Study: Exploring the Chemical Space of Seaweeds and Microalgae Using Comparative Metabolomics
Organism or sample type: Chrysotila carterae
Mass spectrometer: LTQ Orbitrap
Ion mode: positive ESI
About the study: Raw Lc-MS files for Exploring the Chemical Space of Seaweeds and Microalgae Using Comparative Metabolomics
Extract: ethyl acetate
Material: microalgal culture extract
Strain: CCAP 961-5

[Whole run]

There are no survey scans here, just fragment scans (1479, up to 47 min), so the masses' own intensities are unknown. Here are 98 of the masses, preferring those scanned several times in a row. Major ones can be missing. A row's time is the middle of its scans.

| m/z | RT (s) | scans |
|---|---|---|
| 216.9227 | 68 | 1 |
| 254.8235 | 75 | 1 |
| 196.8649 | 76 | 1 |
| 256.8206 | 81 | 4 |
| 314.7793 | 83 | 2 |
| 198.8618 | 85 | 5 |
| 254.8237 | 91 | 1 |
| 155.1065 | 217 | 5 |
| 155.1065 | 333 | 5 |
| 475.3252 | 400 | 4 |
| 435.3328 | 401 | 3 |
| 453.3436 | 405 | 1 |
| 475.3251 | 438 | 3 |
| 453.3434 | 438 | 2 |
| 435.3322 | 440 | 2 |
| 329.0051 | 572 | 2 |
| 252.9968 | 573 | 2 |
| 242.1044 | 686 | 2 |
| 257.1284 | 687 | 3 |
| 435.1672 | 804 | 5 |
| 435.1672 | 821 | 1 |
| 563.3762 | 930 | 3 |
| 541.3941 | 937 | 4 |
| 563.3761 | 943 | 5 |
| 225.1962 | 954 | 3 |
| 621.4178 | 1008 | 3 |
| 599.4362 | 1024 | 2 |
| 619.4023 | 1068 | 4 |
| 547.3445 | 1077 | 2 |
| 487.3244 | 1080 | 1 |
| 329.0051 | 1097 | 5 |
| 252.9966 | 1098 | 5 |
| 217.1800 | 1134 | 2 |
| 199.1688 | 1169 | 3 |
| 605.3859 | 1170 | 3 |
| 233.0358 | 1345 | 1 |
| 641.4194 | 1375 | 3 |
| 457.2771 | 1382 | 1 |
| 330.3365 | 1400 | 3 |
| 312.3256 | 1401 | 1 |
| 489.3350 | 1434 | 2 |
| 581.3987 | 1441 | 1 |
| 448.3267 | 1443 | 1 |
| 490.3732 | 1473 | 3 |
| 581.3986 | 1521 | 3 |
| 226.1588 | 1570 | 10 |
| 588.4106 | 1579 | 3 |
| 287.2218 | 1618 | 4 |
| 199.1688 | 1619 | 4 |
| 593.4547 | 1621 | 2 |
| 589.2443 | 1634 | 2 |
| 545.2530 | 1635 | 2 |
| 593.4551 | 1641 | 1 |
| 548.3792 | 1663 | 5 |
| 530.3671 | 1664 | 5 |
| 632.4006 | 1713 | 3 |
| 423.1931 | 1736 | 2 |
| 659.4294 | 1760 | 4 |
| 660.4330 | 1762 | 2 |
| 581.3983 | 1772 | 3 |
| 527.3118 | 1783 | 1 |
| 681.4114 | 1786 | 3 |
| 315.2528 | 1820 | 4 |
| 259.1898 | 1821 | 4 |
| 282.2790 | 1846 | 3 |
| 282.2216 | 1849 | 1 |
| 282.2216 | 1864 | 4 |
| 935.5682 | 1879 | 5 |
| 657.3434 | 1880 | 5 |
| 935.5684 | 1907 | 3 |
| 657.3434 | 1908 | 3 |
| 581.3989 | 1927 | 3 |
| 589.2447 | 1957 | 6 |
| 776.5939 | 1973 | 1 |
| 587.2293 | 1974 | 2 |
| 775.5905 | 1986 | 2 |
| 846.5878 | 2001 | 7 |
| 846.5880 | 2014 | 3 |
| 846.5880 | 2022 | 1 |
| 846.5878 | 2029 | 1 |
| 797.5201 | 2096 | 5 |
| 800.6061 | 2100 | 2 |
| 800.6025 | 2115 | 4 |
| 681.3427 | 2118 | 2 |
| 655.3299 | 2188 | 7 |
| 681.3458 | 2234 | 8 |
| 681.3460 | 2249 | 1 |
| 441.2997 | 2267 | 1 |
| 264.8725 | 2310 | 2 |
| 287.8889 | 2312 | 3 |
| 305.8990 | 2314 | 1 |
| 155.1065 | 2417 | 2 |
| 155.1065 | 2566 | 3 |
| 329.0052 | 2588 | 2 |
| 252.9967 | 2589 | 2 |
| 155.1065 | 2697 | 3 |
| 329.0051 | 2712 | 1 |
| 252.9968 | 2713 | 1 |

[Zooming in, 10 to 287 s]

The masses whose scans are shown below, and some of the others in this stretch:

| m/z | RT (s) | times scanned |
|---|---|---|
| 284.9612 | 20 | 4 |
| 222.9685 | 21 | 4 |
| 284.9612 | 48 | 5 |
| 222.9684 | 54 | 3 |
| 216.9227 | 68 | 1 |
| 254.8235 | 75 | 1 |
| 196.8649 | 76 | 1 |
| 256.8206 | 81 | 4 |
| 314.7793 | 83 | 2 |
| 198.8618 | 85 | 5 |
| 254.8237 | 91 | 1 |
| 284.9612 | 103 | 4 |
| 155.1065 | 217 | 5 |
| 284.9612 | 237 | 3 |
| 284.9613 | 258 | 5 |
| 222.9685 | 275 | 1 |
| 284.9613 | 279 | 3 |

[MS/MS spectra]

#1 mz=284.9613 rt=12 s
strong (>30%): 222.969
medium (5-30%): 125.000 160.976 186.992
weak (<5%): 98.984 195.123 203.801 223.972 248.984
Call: Tris(2-chloroethyl) phosphate, C6H12Cl3O4P, [M+H]+, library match (level 2). SMILES C(Cl)COP(=O)(OCCCl)OCCCl.
Peak formulas, by exact mass:
- m/z 248.984 C6H12Cl2O4P+ loss of HCl

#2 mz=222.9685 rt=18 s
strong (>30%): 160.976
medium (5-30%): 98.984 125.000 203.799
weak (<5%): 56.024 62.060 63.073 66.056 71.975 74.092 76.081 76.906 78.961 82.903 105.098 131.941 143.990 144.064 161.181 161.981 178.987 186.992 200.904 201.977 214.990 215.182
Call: Composition C4H10Cl2O4P+; not identified further. Possibly formed in the source. Estimated probability 0.95.

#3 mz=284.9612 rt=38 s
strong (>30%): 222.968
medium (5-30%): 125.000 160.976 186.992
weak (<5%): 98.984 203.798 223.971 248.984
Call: Putatively Tris(2-chloroethyl) phosphate (C6H12Cl3O4P, [M+H]+): O=P(OCCCl)(OCCCl)OCCCl.
Peak formulas, by exact mass:
- m/z 248.984 C6H12Cl2O4P+ loss of HCl

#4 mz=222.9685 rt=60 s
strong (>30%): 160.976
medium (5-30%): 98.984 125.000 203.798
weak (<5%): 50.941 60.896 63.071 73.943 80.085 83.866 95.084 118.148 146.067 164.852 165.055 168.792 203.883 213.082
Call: Composition C4H10Cl2O4P+; not identified further. Possibly formed in the source. Estimated probability 0.95.

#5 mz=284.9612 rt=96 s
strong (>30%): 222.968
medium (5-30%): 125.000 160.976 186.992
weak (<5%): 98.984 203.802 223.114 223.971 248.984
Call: Level 2: Tris(2-chloroethyl) phosphate | C6H12Cl3O4P | [M+H]+ | O=P(OCCCl)(OCCCl)OCCCl.
Peak formulas, by exact mass:
- m/z 248.984 C6H12Cl2O4P+ loss of HCl

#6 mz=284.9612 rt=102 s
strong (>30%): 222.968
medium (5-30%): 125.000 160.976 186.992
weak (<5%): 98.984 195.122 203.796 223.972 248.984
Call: Putatively Tris(2-chloroethyl) phosphate (C6H12Cl3O4P, [M+H]+): O=P(OCCCl)(OCCCl)OCCCl. Compound class: Organic acids and derivatives / Organic phosphoric acids and derivatives.
Peak formulas, by exact mass:
- m/z 248.984 C6H12Cl2O4P+ loss of HCl

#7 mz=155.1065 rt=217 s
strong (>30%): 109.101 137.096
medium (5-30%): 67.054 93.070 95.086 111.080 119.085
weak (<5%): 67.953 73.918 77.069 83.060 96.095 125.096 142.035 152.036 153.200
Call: Composition C9H15O2+; not identified further. Estimated probability 1.00.
Peak formulas, by exact mass:
- m/z 67.054 C5H7+ loss of C4H8O2
- m/z 93.070 C7H9+ loss of C2H6O2
- m/z 95.086 C7H11+ loss of C2H4O2
- m/z 109.101 C8H13+ loss of CH2O2
- m/z 111.080 C7H11O+ loss of C2H4O
- m/z 119.085 C9H11+ loss of 2 H2O
- m/z 125.096 C8H13O+ loss of CH2O
- m/z 137.096 C9H13O+ loss of H2O

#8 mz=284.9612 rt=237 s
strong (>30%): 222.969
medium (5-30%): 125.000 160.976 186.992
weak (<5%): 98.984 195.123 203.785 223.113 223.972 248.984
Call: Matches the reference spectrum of Tris(2-chloroethyl) phosphate. Formula C6H12Cl3O4P, ion [M+H]+, structure P(=O)(OCCCl)(OCCCl)OCCCl. Class: Organic phosphoric acids and derivatives.
Peak formulas, by exact mass:
- m/z 248.984 C6H12Cl2O4P+ loss of HCl

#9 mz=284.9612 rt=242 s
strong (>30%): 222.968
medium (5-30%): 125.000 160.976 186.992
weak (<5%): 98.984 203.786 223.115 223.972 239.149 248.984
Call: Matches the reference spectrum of Tris(2-chloroethyl) phosphate. Formula C6H12Cl3O4P, ion [M+H]+, structure O=P(OCCCl)(OCCCl)OCCCl. (Organic acids and derivatives > Organic phosphoric acids and derivatives).
Peak formulas, by exact mass:
- m/z 248.984 C6H12Cl2O4P+ loss of HCl

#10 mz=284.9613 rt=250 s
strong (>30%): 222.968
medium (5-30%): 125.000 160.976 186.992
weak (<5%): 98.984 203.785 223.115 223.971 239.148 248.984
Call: Putatively Tris(2-chloroethyl) phosphate (C6H12Cl3O4P, [M+H]+): O=P(OCCCl)(OCCCl)OCCCl.
Peak formulas, by exact mass:
- m/z 248.984 C6H12Cl2O4P+ loss of HCl

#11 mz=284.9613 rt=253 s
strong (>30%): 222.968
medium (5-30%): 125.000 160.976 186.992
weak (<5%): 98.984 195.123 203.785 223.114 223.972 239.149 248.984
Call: Neutral formula C6H12Cl3O4P ([M+H]+); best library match Tris(2-chloroethyl) phosphate, SMILES ClCCOP(=O)(OCCCl)OCCCl.
Peak formulas, by exact mass:
- m/z 248.984 C6H12Cl2O4P+ loss of HCl

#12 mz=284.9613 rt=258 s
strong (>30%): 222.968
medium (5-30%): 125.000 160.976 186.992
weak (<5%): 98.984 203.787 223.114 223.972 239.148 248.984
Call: [M+H]+ of Tris(2-chloroethyl) phosphate (C6H12Cl3O4P); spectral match. O=P(OCCCl)(OCCCl)OCCCl.
Peak formulas, by exact mass:
- m/z 248.984 C6H12Cl2O4P+ loss of HCl

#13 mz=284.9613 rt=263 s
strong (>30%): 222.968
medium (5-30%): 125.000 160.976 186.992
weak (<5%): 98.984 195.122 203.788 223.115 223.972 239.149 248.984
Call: [M+H]+ of Tris(2-chloroethyl) phosphate (C6H12Cl3O4P); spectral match. O=P(OCCCl)(OCCCl)OCCCl.
Peak formulas, by exact mass:
- m/z 248.984 C6H12Cl2O4P+ loss of HCl

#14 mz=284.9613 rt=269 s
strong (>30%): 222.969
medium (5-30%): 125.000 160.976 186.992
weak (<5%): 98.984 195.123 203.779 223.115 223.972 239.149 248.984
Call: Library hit: Tris(2-chloroethyl) phosphate; C6H12Cl3O4P; [M+H]+; O=P(OCCCl)(OCCCl)OCCCl.
Peak formulas, by exact mass:
- m/z 248.984 C6H12Cl2O4P+ loss of HCl

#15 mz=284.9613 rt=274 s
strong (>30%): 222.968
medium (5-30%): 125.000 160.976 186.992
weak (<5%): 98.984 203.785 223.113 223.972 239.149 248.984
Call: C6H12Cl3O4P, seen as [M+H]+. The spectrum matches Tris(2-chloroethyl) phosphate, O(CCCl)P(=O)(OCCCl)OCCCl (MSI level 2).
Peak formulas, by exact mass:
- m/z 248.984 C6H12Cl2O4P+ loss of HCl

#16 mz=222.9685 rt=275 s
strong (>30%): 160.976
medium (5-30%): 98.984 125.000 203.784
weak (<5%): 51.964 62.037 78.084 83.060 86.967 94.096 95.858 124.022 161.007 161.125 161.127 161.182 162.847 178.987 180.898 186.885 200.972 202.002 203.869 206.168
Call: Composition C4H10Cl2O4P+; not identified further. Possibly formed in the source. Estimated probability 0.95.

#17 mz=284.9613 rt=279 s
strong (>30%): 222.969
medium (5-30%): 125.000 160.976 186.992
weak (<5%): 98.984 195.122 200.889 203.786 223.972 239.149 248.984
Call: [M+H]+, C6H12Cl3O4P, O=P(OCCCl)(OCCCl)OCCCl, Tris(2-chloroethyl) phosphate [level 2]. Compound class: Organic acids and derivatives > Organic phosphoric acids and derivatives.
Peak formulas, by exact mass:
- m/z 248.984 C6H12Cl2O4P+ loss of HCl

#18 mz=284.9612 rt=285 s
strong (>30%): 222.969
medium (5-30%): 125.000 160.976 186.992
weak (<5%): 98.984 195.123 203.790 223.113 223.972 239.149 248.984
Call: Level 2: Tris(2-chloroethyl) phosphate | C6H12Cl3O4P | [M+H]+ | O=P(OCCCl)(OCCCl)OCCCl. (Organic phosphoric acids and derivatives).
Peak formulas, by exact mass:
- m/z 248.984 C6H12Cl2O4P+ loss of HCl

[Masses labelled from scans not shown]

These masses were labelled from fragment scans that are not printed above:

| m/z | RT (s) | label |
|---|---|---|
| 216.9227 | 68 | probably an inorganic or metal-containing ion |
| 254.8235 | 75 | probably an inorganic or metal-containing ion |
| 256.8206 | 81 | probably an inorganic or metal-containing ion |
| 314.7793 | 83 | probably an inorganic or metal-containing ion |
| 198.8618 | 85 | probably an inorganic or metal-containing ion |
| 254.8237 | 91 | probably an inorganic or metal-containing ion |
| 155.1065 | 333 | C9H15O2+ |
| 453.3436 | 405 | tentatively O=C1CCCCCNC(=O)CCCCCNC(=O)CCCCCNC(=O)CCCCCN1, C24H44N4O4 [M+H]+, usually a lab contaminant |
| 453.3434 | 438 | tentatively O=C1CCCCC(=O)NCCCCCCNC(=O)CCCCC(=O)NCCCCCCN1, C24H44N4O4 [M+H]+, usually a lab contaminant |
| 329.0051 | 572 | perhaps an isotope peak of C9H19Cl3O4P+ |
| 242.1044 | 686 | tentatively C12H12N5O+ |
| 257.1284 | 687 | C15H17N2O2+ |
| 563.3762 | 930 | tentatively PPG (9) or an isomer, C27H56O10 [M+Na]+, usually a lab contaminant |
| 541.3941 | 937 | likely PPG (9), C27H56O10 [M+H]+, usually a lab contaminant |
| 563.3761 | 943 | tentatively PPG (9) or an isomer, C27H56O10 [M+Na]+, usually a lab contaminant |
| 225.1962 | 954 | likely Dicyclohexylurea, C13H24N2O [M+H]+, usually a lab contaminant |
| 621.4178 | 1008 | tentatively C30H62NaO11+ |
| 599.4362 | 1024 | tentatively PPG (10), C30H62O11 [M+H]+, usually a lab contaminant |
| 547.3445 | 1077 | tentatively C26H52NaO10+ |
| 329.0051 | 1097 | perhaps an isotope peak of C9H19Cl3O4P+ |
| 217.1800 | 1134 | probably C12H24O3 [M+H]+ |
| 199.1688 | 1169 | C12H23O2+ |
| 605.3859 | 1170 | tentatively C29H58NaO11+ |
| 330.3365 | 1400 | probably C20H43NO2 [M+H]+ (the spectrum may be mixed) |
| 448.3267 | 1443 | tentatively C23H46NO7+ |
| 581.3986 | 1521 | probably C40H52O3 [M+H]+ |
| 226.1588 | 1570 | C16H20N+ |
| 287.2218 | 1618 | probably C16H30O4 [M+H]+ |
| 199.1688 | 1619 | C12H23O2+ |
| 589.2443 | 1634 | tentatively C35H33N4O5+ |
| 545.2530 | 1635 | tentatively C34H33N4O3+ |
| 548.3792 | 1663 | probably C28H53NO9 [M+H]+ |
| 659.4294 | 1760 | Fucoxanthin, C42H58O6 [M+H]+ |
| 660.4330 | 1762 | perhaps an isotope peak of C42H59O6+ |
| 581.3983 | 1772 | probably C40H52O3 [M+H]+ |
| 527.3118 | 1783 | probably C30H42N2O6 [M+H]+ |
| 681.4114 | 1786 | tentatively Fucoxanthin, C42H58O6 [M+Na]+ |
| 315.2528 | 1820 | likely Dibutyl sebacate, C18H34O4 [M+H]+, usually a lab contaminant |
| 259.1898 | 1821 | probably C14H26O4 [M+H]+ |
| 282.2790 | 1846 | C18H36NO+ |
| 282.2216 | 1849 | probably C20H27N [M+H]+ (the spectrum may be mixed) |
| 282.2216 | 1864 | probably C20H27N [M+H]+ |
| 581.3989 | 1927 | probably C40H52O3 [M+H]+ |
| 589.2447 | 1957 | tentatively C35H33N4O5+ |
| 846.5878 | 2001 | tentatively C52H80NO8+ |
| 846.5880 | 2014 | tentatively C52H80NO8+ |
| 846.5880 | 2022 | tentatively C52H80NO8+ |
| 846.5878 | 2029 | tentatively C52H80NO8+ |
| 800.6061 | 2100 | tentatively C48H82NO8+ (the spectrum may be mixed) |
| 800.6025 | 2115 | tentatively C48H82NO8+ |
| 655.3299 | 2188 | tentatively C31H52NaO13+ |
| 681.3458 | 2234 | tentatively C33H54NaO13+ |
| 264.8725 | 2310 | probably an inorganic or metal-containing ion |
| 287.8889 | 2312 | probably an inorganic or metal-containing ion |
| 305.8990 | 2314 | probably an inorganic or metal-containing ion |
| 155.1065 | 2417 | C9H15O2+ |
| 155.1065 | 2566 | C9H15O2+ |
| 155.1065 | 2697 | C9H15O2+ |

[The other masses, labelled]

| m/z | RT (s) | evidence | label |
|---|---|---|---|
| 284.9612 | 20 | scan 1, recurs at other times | putatively Tris(2-chloroethyl) phosphate, C6H12Cl3O4P [M+H]+, usually a lab contaminant (perhaps background, or a peak's tail) |
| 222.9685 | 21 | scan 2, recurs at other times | probably C4H10Cl2O4P+ (perhaps background, or a peak's tail) |
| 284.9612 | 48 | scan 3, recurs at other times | putatively Tris(2-chloroethyl) phosphate, C6H12Cl3O4P [M+H]+, usually a lab contaminant (perhaps background, or a peak's tail) |
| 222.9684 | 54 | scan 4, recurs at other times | probably C4H10Cl2O4P+ (perhaps background, or a peak's tail) |
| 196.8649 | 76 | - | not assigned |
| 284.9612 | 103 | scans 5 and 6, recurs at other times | putatively Tris(2-chloroethyl) phosphate, C6H12Cl3O4P [M+H]+, usually a lab contaminant (perhaps background, or a peak's tail) |
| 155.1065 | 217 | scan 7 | C9H15O2+ |
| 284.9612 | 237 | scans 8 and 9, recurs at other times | putatively Tris(2-chloroethyl) phosphate, C6H12Cl3O4P [M+H]+, usually a lab contaminant (perhaps background, or a peak's tail) |
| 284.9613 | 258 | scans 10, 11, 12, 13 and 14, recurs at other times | putatively Tris(2-chloroethyl) phosphate, C6H12Cl3O4P [M+H]+, usually a lab contaminant (perhaps background, or a peak's tail) |
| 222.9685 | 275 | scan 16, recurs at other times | probably C4H10Cl2O4P+ (perhaps background, or a peak's tail) |
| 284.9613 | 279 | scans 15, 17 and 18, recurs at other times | putatively Tris(2-chloroethyl) phosphate, C6H12Cl3O4P [M+H]+, usually a lab contaminant (perhaps background, or a peak's tail) |
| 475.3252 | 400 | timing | probably [M+Na]+ of the molecule that gives 453.3436 (tentatively O=C1CCCCCNC(=O)CCCCCNC(=O)CCCCCNC(=O)CCCCCN1), usually a lab contaminant |
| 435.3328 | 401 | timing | probably [M+H-H2O]+ of the molecule that gives 453.3436 (tentatively O=C1CCCCCNC(=O)CCCCCNC(=O)CCCCCNC(=O)CCCCCN1), usually a lab contaminant |
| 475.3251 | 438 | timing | probably [M+Na]+ of the molecule that gives 453.3434 (tentatively O=C1CCCCC(=O)NCCCCCCNC(=O)CCCCC(=O)NCCCCCCN1), usually a lab contaminant |
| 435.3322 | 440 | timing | probably [M+H-H2O]+ of the molecule that gives 453.3434 (tentatively O=C1CCCCC(=O)NCCCCCCNC(=O)CCCCC(=O)NCCCCCCN1), usually a lab contaminant |
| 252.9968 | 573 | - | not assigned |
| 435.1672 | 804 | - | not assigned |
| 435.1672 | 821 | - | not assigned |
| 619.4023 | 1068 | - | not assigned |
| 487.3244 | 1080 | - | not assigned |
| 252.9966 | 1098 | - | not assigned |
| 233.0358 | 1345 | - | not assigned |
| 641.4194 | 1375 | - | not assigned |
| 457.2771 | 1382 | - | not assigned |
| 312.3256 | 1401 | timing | probably [M+H-H2O]+ of the molecule that gives 330.3365 (C20H43NO2) |
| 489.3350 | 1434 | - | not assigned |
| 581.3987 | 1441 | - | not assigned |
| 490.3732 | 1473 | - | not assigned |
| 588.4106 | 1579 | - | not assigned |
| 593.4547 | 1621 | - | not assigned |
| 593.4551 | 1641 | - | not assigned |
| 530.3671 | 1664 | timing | probably [M+H-H2O]+ of the molecule that gives 548.3792 (C28H53NO9) |
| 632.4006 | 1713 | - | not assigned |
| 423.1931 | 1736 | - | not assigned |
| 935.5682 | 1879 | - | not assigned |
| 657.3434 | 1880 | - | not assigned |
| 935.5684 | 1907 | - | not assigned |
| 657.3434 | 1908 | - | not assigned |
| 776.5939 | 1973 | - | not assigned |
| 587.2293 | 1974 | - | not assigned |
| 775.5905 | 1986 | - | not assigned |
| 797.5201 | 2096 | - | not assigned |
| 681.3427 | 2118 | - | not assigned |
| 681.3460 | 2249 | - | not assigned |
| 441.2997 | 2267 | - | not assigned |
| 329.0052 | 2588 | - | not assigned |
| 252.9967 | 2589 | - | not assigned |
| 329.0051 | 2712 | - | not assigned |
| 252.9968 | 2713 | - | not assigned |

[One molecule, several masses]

- At 405 s, 3 masses probably come from one molecule, tentatively O=C1CCCCCNC(=O)CCCCCNC(=O)CCCCCNC(=O)CCCCCN1 (C24H44N4O4), usually a lab contaminant: 453.3436 [M+H]+, 475.3252 [M+Na]+ and 435.3328 [M+H-H2O]+.
- At 438 s, 3 masses probably come from one molecule, tentatively O=C1CCCCC(=O)NCCCCCCNC(=O)CCCCC(=O)NCCCCCCN1 (C24H44N4O4), usually a lab contaminant: 453.3434 [M+H]+, 475.3251 [M+Na]+ and 435.3322 [M+H-H2O]+.
- At 1400 s, 2 masses probably come from one molecule, C20H43NO2: 330.3365 [M+H]+ and 312.3256 [M+H-H2O]+.
- At 1663 s, 2 masses probably come from one molecule, C28H53NO9: 548.3792 [M+H]+ and 530.3671 [M+H-H2O]+.